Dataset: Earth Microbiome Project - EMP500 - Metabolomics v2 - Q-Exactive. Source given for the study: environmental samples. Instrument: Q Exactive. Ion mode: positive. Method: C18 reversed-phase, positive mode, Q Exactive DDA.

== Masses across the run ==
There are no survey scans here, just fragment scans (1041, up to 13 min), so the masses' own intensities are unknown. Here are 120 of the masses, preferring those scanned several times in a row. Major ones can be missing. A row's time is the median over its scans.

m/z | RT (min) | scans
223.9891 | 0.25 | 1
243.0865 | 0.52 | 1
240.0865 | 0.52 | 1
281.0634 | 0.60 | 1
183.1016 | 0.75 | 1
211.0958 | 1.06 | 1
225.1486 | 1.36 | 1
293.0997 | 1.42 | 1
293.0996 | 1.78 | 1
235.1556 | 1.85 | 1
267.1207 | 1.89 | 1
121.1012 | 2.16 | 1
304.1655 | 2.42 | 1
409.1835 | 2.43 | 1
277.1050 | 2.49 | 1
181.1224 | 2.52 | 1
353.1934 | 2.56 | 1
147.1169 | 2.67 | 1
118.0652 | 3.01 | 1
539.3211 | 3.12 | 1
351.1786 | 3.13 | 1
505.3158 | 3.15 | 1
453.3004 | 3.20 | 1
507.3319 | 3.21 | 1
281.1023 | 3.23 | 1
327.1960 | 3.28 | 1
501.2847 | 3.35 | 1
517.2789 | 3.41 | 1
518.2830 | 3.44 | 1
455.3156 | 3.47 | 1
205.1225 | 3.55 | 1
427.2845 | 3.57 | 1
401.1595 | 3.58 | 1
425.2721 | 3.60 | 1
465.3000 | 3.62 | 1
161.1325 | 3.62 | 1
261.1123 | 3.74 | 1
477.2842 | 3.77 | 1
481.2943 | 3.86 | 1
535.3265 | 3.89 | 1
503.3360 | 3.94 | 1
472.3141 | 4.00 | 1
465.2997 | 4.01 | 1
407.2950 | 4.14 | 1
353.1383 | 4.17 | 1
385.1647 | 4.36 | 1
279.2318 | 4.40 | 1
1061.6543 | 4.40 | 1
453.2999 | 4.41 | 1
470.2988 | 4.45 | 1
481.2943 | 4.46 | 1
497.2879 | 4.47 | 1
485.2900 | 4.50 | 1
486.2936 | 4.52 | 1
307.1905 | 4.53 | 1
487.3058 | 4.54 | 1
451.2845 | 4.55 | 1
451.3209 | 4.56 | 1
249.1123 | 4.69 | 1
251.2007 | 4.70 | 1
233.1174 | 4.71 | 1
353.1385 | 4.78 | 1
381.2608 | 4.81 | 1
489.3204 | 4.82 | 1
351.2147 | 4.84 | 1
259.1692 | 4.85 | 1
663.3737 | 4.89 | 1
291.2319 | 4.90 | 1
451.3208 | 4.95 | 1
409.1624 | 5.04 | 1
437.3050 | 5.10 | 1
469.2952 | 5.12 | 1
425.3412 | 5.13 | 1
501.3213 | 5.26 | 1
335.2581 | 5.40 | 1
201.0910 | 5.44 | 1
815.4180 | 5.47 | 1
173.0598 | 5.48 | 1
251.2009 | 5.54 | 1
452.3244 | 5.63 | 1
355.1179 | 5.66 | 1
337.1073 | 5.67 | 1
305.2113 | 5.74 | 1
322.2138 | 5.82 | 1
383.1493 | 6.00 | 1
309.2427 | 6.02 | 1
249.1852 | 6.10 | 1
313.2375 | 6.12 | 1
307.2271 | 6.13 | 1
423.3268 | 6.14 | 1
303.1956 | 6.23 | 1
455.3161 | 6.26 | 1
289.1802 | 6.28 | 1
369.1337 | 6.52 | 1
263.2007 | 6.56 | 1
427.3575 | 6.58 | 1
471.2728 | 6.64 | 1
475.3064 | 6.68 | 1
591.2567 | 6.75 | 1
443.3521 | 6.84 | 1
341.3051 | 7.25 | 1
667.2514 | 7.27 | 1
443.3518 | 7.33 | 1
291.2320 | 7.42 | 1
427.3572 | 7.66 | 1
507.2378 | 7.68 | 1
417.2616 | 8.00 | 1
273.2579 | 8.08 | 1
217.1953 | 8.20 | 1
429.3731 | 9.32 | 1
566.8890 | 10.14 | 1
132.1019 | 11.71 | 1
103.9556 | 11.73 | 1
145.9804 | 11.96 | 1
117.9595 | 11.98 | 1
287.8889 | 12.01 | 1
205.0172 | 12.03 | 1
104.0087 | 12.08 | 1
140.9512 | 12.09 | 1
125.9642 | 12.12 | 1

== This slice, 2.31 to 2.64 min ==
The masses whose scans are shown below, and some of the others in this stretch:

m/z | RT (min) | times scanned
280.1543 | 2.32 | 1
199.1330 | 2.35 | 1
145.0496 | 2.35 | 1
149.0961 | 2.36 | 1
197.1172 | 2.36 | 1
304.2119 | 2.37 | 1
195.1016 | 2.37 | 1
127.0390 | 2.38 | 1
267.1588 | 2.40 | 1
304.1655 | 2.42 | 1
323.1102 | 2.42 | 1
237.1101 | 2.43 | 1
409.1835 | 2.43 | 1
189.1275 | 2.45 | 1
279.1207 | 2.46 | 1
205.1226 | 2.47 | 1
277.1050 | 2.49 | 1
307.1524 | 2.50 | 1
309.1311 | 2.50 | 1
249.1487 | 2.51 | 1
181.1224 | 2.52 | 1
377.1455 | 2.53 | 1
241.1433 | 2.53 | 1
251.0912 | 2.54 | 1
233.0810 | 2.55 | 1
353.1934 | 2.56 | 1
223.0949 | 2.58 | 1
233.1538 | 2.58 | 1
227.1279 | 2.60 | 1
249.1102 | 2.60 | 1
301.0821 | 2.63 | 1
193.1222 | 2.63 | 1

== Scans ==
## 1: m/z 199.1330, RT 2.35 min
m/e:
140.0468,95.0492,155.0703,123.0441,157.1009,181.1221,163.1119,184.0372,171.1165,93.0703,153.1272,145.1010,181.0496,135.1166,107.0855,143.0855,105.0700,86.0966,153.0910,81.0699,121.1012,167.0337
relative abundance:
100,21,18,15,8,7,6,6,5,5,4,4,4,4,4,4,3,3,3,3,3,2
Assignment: Ion C11H19O3+, likely [M+H]+ of C11H18O3; structure open.

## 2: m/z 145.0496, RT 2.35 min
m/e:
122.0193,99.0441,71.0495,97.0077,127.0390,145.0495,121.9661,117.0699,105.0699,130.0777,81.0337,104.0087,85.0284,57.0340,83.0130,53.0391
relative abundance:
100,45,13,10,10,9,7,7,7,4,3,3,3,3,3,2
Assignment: The ion is C6H9O4+. Some main peaks are unassigned, so the spectrum may be mixed.

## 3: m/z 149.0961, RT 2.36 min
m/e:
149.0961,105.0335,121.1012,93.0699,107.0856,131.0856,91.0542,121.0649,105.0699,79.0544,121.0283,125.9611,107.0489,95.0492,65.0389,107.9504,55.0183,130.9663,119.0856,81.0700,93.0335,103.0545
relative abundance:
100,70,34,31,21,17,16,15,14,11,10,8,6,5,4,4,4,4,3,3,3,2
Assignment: The ion is C10H13O+. Estimated probability 1.00.
Fragment ions: 55.0183 = C3H3O+ (loss of C7H10) | 65.0389 = C5H5+ (loss of C5H8O) | 79.0544 = C6H7+ (loss of C4H6O) | 91.0542 = C7H7+ (loss of C3H6O) | 93.0699 = C7H9+ (loss of C3H4O) | 95.0492 = C6H7O+ (loss of C4H6) | 105.0335 = C7H5O+ (loss of C3H8) | 105.0699 = C8H9+ (loss of C2H4O) | 107.0489 = C7H7O+ (loss of C3H6) | 107.0856 = C8H11+ (loss of C2H2O) | 121.0649 = C8H9O+ (loss of C2H4) | 149.0961 = C10H13O+ (precursor)

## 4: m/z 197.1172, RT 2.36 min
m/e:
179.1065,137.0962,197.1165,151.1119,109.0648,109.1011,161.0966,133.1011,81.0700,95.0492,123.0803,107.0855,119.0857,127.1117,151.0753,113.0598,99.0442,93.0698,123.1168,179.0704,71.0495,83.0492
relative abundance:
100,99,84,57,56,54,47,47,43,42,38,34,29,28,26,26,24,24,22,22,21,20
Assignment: The ion is C11H17O3+. Estimated probability 0.99.
Fragment ions: 71.0495 = C4H7O+ | 81.0700 = C6H9+ | 83.0492 = C5H7O+ | 93.0698 = C7H9+ | 95.0492 = C6H7O+ | 99.0442 = C5H7O2+ (loss of C6H10O) | 107.0855 = C8H11+ (loss of C3H6O3) | 109.0648 = C7H9O+ (loss of C4H8O2) | 109.1011 = C8H13+ (loss of C3H4O3) | 113.0598 = C6H9O2+ (loss of C5H8O) | 119.0857 = C9H11+ (loss of C2H6O3) | 123.0803 = C8H11O+ (loss of C3H6O2) | 123.1168 = C9H15+ (loss of C2H2O3) | 127.1117 = C8H15O+ (loss of C3H2O2) | 137.0962 = C9H13O+ (loss of C2H4O2) | 151.0753 = C9H11O2+ (loss of C2H6O) | 151.1119 = C10H15O+ (loss of CH2O2) | 161.0966 = C11H13O+ (loss of 2 H2O) | 179.1065 = C11H15O2+ (loss of H2O) | 197.1165 = C11H17O3+ (precursor)

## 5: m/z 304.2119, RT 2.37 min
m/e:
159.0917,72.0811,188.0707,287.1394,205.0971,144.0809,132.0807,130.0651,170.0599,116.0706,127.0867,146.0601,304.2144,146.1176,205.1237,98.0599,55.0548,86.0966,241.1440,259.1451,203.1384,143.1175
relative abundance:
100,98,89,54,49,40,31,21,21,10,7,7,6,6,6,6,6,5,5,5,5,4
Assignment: The ion is C15H30NO5+. This scan alone may not settle the call. Some main peaks are unassigned, so the spectrum may be mixed.

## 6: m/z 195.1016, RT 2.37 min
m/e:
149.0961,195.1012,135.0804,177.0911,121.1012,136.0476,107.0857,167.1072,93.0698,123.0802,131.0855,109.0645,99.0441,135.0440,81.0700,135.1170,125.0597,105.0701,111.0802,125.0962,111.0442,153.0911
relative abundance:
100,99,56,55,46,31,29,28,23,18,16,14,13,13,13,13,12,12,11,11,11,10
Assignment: Ion C11H15O3+, likely [M+H]+ of C11H14O3; structure open. Estimated probability 0.89.
Fragment ions: 81.0700 = C6H9+ | 93.0698 = C7H9+ | 99.0441 = C5H7O2+ (loss of C6H8O) | 105.0701 = C8H9+ (loss of C3H6O3) | 107.0857 = C8H11+ (loss of C3H4O3) | 109.0645 = C7H9O+ (loss of C4H6O2) | 111.0442 = C6H7O2+ (loss of C5H8O) | 111.0802 = C7H11O+ (loss of C4H4O2) | 123.0802 = C8H11O+ (loss of C3H4O2) | 125.0597 = C7H9O2+ (loss of C4H6O) | 125.0962 = C8H13O+ (loss of C3H2O2) | 135.0440 = C8H7O2+ (loss of C3H8O) | 135.0804 = C9H11O+ (loss of C2H4O2) | 149.0961 = C10H13O+ (loss of CH2O2) | 153.0911 = C9H13O2+ (loss of C2H2O) | 167.1072 = C10H15O2+ (loss of CO) | 177.0911 = C11H13O2+ (loss of H2O) | 195.1012 = C11H15O3+ (precursor)
Ranked candidates for C11H14O3 [M+H]+: Dehydrololiolide, (R)-, CC1(C)CC(=O)CC2(C)OC(=O)C=C12: 13% | not listed: 87%

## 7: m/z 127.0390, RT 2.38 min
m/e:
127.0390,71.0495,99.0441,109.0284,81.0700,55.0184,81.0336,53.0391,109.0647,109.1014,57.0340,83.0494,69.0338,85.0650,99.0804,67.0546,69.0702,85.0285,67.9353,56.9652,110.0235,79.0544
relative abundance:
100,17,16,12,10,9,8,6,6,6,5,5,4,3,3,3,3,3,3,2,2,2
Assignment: The ion is C6H7O3+. Estimated probability 0.99.
Fragment ions: 53.0391 = C4H5+ (loss of C2H2O3) | 55.0184 = C3H3O+ (loss of C3H4O2) | 57.0340 = C3H5O+ (loss of C3H2O2) | 69.0338 = C4H5O+ (loss of C2H2O2) | 71.0495 = C4H7O+ (loss of C2O2) | 81.0336 = C5H5O+ (loss of CH2O2) | 83.0494 = C5H7O+ (loss of CO2) | 85.0285 = C4H5O2+ (loss of C2H2O) | 99.0441 = C5H7O2+ (loss of CO) | 109.0284 = C6H5O2+ (loss of H2O) | 127.0390 = C6H7O3+ (precursor)

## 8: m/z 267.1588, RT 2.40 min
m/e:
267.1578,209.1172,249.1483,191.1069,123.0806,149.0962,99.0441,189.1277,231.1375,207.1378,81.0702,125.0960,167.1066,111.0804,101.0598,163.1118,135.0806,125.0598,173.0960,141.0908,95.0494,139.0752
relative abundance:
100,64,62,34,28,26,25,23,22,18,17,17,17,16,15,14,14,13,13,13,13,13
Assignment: The ion is C15H23O4+. Estimated probability 1.00.
Fragment ions: 81.0702 = C6H9+ | 95.0494 = C6H7O+ | 99.0441 = C5H7O2+ | 101.0598 = C5H9O2+ | 111.0804 = C7H11O+ | 123.0806 = C8H11O+ | 125.0598 = C7H9O2+ | 125.0960 = C8H13O+ | 135.0806 = C9H11O+ | 139.0752 = C8H11O2+ | 141.0908 = C8H13O2+ | 149.0962 = C10H13O+ | 163.1118 = C11H15O+ | 167.1066 = C10H15O2+ | 173.0960 = C12H13O+ | 189.1277 = C13H17O+ (loss of C2H6O3) | 191.1069 = C12H15O2+ (loss of C3H8O2) | 207.1378 = C13H19O2+ (loss of C2H4O2) | 209.1172 = C12H17O3+ (loss of C3H6O) | 231.1375 = C15H19O2+ (loss of 2 H2O) | 249.1483 = C15H21O3+ (loss of H2O) | 267.1578 = C15H23O4+ (precursor)

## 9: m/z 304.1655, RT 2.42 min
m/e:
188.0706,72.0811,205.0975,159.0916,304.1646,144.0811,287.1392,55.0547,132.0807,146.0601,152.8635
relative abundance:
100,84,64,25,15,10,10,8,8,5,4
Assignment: Formula C16H21N3O3, ion [M+H]+. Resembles Val-trp (CC(C)C(N)C(=O)NC(Cc1c[nH]c2ccccc12)C(=O)O) but not peak for peak; possibly an isomer.
Fragment ions: 55.0547 = C4H7+ | 72.0811 = C4H10N+ | 132.0807 = C9H10N+ | 144.0811 = C10H10N+ | 146.0601 = C9H8NO+ | 159.0916 = C10H11N2+ | 188.0706 = C11H10NO2+ | 205.0975 = C11H13N2O2+ (loss of C5H9NO) | 287.1392 = C16H19N2O3+ (loss of NH3) | 304.1646 = C16H22N3O3+ (precursor)

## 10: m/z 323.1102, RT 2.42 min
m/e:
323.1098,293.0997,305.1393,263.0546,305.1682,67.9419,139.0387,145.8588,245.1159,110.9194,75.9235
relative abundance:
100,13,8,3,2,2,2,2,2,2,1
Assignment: Ion C14H20NaO7+, likely [M+Na]+ of C14H20O7; structure open.

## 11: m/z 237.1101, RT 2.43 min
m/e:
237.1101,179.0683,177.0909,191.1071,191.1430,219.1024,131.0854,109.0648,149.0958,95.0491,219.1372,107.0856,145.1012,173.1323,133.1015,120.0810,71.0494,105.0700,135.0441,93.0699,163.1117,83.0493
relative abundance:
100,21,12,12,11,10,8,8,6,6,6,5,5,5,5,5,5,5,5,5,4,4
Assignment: By mass alone: 163.1117 C11H15O+, 149.0958 C10H13O+, 120.0810 C8H10N+, 109.0648 C7H9O+, 107.0856 C8H11+, 95.0491 C6H7O+, 93.0699 C7H9+, 83.0493 C5H7O+, 71.0494 C4H7O+. Possible markers: 120.0810 (phenylalanine immonium).

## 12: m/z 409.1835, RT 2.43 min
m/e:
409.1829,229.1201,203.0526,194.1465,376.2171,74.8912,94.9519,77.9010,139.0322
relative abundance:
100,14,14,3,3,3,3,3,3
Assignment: Ion C19H30NaO8+, likely [M+Na]+ of C19H30O8; structure open. Estimated probability 0.71.
Fragment ions: 203.0526 = C6H12NaO6+ | 229.1201 = C13H18NaO2+ | 409.1829 = C19H30NaO8+ (precursor)
Ranked candidates for C19H30O8 [M+Na]+: Citroside A, CC(=O)C=C=C1C(C)(C)CC(O)CC1(C)OC1OC(CO)C(O)C(O)C1O: 10% | CC1=C(O)C(=O)CC(C)(C)C1C=CC(C)OC1OC(CO)C(O)C(O)C1O: 8% | not listed: 82%

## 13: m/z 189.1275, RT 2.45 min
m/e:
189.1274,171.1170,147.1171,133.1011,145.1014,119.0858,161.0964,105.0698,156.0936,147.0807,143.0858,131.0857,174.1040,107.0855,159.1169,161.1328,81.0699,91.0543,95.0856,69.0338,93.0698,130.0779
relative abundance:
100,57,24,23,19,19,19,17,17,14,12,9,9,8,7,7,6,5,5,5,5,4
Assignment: The ion is C13H17O+. Estimated probability 1.00.
Fragment ions: 69.0338 = C4H5O+ | 81.0699 = C6H9+ | 91.0543 = C7H7+ (loss of C6H10O) | 93.0698 = C7H9+ (loss of C6H8O) | 95.0856 = C7H11+ (loss of C6H6O) | 105.0698 = C8H9+ (loss of C5H8O) | 107.0855 = C8H11+ (loss of C5H6O) | 119.0858 = C9H11+ (loss of C4H6O) | 143.0858 = C11H11+ (loss of C2H6O) | 147.0807 = C10H11O+ (loss of C3H6) | 156.0936 = C12H12+• | 161.0964 = C11H13O+ (loss of C2H4) | 174.1040 = C12H14O+• | 189.1274 = C13H17O+ (precursor)

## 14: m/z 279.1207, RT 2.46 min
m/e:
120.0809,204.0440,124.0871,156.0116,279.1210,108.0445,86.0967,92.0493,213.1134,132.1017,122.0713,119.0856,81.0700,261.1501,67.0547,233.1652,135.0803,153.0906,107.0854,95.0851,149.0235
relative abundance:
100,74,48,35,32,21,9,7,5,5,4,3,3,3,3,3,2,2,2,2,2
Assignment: By mass alone: 132.1017 C6H14NO2+, 124.0871 C6H10N3+, 120.0809 C8H10N+, 108.0445 C6H6NO+, 92.0493 C6H6N+, 86.0967 C5H12N+. Possible markers: 120.0809 (phenylalanine immonium).

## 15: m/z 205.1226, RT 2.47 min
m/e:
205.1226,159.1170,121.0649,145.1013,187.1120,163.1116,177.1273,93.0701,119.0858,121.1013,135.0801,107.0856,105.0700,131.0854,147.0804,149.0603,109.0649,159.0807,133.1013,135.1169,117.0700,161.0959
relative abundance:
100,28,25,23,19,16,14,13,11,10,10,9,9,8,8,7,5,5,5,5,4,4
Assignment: The ion is C13H17O2+. Estimated probability 1.00.
Fragment ions: 93.0701 = C7H9+ | 105.0700 = C8H9+ | 107.0856 = C8H11+ (loss of C5H6O2) | 109.0649 = C7H9O+ (loss of C6H8O) | 117.0700 = C9H9+ (loss of C4H8O2) | 119.0858 = C9H11+ (loss of C4H6O2) | 121.0649 = C8H9O+ (loss of C5H8O) | 135.0801 = C9H11O+ (loss of C4H6O) | 147.0804 = C10H11O+ (loss of C3H6O) | 149.0603 = C9H9O2+ (loss of C4H8) | 159.0807 = C11H11O+ (loss of C2H6O) | 161.0959 = C11H13O+ (loss of C2H4O) | 163.1116 = C11H15O+ (loss of C2H2O) | 177.1273 = C12H17O+ (loss of CO) | 187.1120 = C13H15O+ (loss of H2O) | 205.1226 = C13H17O2+ (precursor)

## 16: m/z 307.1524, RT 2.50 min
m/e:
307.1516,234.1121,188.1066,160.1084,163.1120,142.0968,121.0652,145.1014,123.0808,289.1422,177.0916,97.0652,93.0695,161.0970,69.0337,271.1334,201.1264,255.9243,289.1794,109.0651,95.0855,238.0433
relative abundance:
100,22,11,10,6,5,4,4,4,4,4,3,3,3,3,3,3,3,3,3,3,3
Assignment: Best ion formula, uncertain: C15H24NaO5+. Another ion of the same compound would help confirm this.

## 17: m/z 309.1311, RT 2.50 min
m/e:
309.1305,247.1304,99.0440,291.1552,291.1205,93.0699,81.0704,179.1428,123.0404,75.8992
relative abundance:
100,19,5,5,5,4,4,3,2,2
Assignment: Best ion formula, uncertain: C14H22NaO6+. Estimated probability 0.83.
Fragment ions: 81.0704 = C6H9+ | 93.0699 = C7H9+ | 99.0440 = C5H7O2+ | 179.1428 = C12H19O+ | 247.1304 = C13H20NaO3+ (loss of CH2O3) | 291.1205 = C14H20NaO5+ (loss of H2O) | 309.1305 = C14H22NaO6+ (precursor)

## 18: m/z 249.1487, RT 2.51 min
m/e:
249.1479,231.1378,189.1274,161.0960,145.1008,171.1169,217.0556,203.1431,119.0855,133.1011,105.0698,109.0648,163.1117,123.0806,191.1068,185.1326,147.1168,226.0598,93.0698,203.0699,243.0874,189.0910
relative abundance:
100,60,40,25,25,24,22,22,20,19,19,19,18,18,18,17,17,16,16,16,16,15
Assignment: The ion is C15H21O3+. Estimated probability 1.00.
Fragment ions: 93.0698 = C7H9+ | 105.0698 = C8H9+ | 109.0648 = C7H9O+ | 119.0855 = C9H11+ | 123.0806 = C8H11O+ | 161.0960 = C11H13O+ (loss of C4H8O2) | 163.1117 = C11H15O+ (loss of C4H6O2) | 185.1326 = C14H17+ (loss of CH2O2 + H2O) | 189.0910 = C12H13O2+ (loss of C3H8O) | 189.1274 = C13H17O+ (loss of C2H4O2) | 191.1068 = C12H15O2+ (loss of C3H6O) | 203.1431 = C14H19O+ (loss of CH2O2) | 231.1378 = C15H19O2+ (loss of H2O) | 249.1479 = C15H21O3+ (precursor)

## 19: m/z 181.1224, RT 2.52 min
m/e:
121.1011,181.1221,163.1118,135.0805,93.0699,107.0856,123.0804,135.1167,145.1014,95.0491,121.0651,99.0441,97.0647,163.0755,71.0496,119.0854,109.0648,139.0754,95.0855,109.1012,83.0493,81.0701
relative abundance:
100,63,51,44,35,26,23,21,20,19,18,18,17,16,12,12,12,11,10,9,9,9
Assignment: The ion is C11H17O2+. Estimated probability 1.00.
Fragment ions: 71.0496 = C4H7O+ | 81.0701 = C6H9+ | 83.0493 = C5H7O+ (loss of C6H10O) | 93.0699 = C7H9+ (loss of C4H8O2) | 95.0491 = C6H7O+ (loss of C5H10O) | 95.0855 = C7H11+ (loss of C4H6O2) | 97.0647 = C6H9O+ (loss of C5H8O) | 99.0441 = C5H7O2+ (loss of C6H10) | 107.0856 = C8H11+ (loss of C3H6O2) | 109.0648 = C7H9O+ (loss of C4H8O) | 109.1012 = C8H13+ (loss of C3H4O2) | 119.0854 = C9H11+ (loss of C2H6O2) | 121.0651 = C8H9O+ (loss of C3H8O) | 123.0804 = C8H11O+ (loss of C3H6O) | 135.0805 = C9H11O+ (loss of C2H6O) | 139.0754 = C8H11O2+ (loss of C3H6) | 163.1118 = C11H15O+ (loss of H2O) | 181.1221 = C11H17O2+ (precursor)

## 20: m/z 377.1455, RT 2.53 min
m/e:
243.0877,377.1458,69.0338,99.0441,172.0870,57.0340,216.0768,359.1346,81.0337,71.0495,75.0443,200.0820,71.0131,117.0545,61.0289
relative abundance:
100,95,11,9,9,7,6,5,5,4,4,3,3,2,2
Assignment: Neutral formula C17H20N4O6 ([M+H]+); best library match Riboflavin, SMILES Cc1cc2nc3c(=O)[nH]c(=O)nc-3n(CC(O)C(O)C(O)CO)c2cc1C.
Fragment ions: 57.0340 = C3H5O+ | 61.0289 = C2H5O2+ | 69.0338 = C4H5O+ | 71.0131 = C3H3O2+ | 71.0495 = C4H7O+ | 75.0443 = C3H7O2+ | 81.0337 = C5H5O+ | 99.0441 = C5H7O2+ | 117.0545 = C5H9O3+ | 172.0870 = C10H10N3+ | 200.0820 = C11H10N3O+ | 216.0768 = C11H10N3O2+ | 243.0877 = C12H11N4O2+ | 359.1346 = C17H19N4O5+ (loss of H2O) | 377.1458 = C17H21N4O6+ (precursor)

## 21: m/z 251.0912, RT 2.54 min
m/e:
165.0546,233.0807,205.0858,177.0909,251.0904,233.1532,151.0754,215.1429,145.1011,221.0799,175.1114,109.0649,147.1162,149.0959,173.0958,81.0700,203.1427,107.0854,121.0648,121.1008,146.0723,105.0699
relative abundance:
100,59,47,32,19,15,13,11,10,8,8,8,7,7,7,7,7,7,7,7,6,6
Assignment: Best ion formula, uncertain: C13H15O5+. Another ion of the same compound would help confirm this. Estimated probability 0.87.
Fragment ions: 81.0700 = C6H9+ | 105.0699 = C8H9+ | 107.0854 = C8H11+ | 109.0649 = C7H9O+ | 121.0648 = C8H9O+ | 149.0959 = C10H13O+ | 151.0754 = C9H11O2+ | 165.0546 = C9H9O3+ (loss of C4H6O2) | 173.0958 = C12H13O+ (loss of CH2O4) | 177.0909 = C11H13O2+ (loss of C2H2O3) | 205.0858 = C12H13O3+ (loss of CH2O2) | 233.0807 = C13H13O4+ (loss of H2O) | 251.0904 = C13H15O5+ (precursor)

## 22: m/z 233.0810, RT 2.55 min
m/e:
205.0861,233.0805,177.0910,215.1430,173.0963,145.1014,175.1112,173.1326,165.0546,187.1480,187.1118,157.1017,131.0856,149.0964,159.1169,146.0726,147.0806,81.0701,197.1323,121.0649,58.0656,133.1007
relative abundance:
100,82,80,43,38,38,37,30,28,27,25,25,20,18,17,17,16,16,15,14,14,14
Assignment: The ion is C13H13O4+. Estimated probability 0.93.
Fragment ions: 81.0701 = C6H9+ | 121.0649 = C8H9O+ | 146.0726 = C10H10O+• | 147.0806 = C10H11O+ (loss of C3H2O3) | 149.0964 = C10H13O+ (loss of C3O3) | 165.0546 = C9H9O3+ (loss of C4H4O) | 177.0910 = C11H13O2+ (loss of C2O2) | 205.0861 = C12H13O3+ (loss of CO) | 233.0805 = C13H13O4+ (precursor)

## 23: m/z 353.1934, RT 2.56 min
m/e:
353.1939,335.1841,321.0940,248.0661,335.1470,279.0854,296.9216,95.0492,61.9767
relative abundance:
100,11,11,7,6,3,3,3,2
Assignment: Best ion formula, uncertain: C17H30NaO6+.

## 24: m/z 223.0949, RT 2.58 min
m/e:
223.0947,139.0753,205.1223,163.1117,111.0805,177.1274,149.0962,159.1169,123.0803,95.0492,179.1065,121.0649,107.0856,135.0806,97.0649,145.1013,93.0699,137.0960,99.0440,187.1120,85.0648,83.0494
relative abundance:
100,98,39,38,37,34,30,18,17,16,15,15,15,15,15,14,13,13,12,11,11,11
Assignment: Ion C10H16NaO4+, likely [M+Na]+ of C10H16O4; structure open. Estimated probability 0.70.
Fragment ions: 83.0494 = C5H7O+ | 85.0648 = C5H9O+ | 93.0699 = C7H9+ | 95.0492 = C6H7O+ | 97.0649 = C6H9O+ | 99.0440 = C5H7O2+ | 107.0856 = C8H11+ | 111.0805 = C7H11O+ | 121.0649 = C8H9O+ | 123.0803 = C8H11O+ | 135.0806 = C9H11O+ | 137.0960 = C9H13O+ (loss of CH3NaO3) | 139.0753 = C8H11O2+ (loss of C2H5NaO2) | 149.0962 = C10H13O+ | 223.0947 = C10H16NaO4+ (precursor)

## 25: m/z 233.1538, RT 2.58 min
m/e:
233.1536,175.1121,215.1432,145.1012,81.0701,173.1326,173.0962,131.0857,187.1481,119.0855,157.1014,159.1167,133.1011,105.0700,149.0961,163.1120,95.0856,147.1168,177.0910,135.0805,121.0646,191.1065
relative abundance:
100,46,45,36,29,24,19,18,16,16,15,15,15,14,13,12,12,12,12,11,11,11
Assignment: Precursor loses H2O to 215.1432, C3H6 to 191.1065, CH2O2 to 187.1481, C4H8 to 177.0910. By mass alone: 163.1120 C11H15O+, 149.0961 C10H13O+, 135.0805 C9H11O+, 121.0646 C8H9O+, 119.0855 C9H11+, 105.0700 C8H9+, 95.0856 C7H11+, 81.0701 C6H9+.

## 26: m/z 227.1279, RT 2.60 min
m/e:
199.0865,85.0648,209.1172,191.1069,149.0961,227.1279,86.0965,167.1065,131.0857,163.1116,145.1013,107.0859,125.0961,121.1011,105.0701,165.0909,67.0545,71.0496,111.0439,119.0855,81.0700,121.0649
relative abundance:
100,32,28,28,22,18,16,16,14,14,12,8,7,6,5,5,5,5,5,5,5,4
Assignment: Precursor loses H2O to 209.1172, 2 H2O to 191.1069, C2H4O2 to 167.1065, CH2O2 + H2O to 163.1116. By mass alone: 163.1116 C11H15O+, 149.0961 C10H13O+, 125.0961 C8H13O+, 107.0859 C8H11+, 105.0701 C8H9+, 86.0965 C5H12N+, 85.0648 C5H9O+, 67.0545 C5H7+. Possible markers: 86.0965 (leucine or isoleucine immonium).

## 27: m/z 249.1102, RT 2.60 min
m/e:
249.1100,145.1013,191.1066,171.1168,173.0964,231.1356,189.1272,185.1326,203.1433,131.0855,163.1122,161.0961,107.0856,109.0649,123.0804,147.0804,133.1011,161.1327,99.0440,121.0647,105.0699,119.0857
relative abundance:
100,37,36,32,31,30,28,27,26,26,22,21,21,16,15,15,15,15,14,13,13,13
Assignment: Likely 12-hydroxyjasmonic acid, O=C(O)CC1CCC(=O)C1CC=CCCO (C12H18O4, [M+Na]+). Another ion of the same compound would help confirm this. Estimated probability 0.81.
Fragment ions: 99.0440 = C5H7O2+ | 105.0699 = C8H9+ | 107.0856 = C8H11+ | 109.0649 = C7H9O+ | 119.0857 = C9H11+ | 121.0647 = C8H9O+ | 123.0804 = C8H11O+ | 147.0804 = C10H11O+ | 161.0961 = C11H13O+ | 163.1122 = C11H15O+ (loss of CH3NaO3) | 173.0964 = C12H13O+ | 191.1066 = C12H15O2+ | 249.1100 = C12H18NaO4+ (precursor)

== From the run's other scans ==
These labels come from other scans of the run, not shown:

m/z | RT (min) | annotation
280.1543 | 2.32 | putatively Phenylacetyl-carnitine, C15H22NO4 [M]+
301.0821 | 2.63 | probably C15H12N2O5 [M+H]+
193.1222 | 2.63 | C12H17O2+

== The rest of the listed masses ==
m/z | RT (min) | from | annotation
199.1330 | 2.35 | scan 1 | probably C11H18O3 [M+H]+
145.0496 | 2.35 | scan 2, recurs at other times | probably C6H9O4+ (the spectrum may be mixed) (perhaps background, or a peak's tail)
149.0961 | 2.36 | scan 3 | C10H13O+
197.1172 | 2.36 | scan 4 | C11H17O3+
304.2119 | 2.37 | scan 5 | probably C15H30NO5+ (the spectrum may be mixed)
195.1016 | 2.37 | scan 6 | probably C11H14O3 [M+H]+
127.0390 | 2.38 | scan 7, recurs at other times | C6H7O3+ (perhaps background, or a peak's tail)
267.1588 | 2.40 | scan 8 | C15H23O4+
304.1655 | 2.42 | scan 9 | tentatively Val-trp or an isomer, C16H21N3O3 [M+H]+
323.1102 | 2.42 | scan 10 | probably C14H20O7 [M+Na]+
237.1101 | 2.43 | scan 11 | no label
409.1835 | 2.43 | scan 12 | probably C19H30O8 [M+Na]+
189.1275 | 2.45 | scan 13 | C13H17O+
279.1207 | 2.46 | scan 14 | no label
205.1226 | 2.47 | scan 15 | C13H17O2+
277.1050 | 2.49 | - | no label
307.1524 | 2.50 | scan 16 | tentatively C15H24NaO5+
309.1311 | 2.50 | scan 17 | tentatively C14H22NaO6+
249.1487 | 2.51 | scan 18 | C15H21O3+
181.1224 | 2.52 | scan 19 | C11H17O2+
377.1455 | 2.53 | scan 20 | putatively Riboflavin, C17H20N4O6 [M+H]+
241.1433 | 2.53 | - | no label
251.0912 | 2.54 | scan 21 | tentatively C13H15O5+
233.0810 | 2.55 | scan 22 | C13H13O4+
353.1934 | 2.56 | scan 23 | tentatively C17H30NaO6+
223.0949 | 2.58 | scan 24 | probably C10H16O4 [M+Na]+
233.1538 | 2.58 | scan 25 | no label
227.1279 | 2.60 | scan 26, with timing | probably [M+H]+ of the molecule that gives 249.1102 (likely 12-hydroxyjasmonic acid)
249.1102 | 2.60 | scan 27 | likely 12-hydroxyjasmonic acid, C12H18O4 [M+Na]+

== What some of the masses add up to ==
- At 2.60 min, 2 masses probably come from one molecule, likely 12-hydroxyjasmonic acid (C12H18O4): 249.1102 [M+Na]+ and 227.1279 [M+H]+.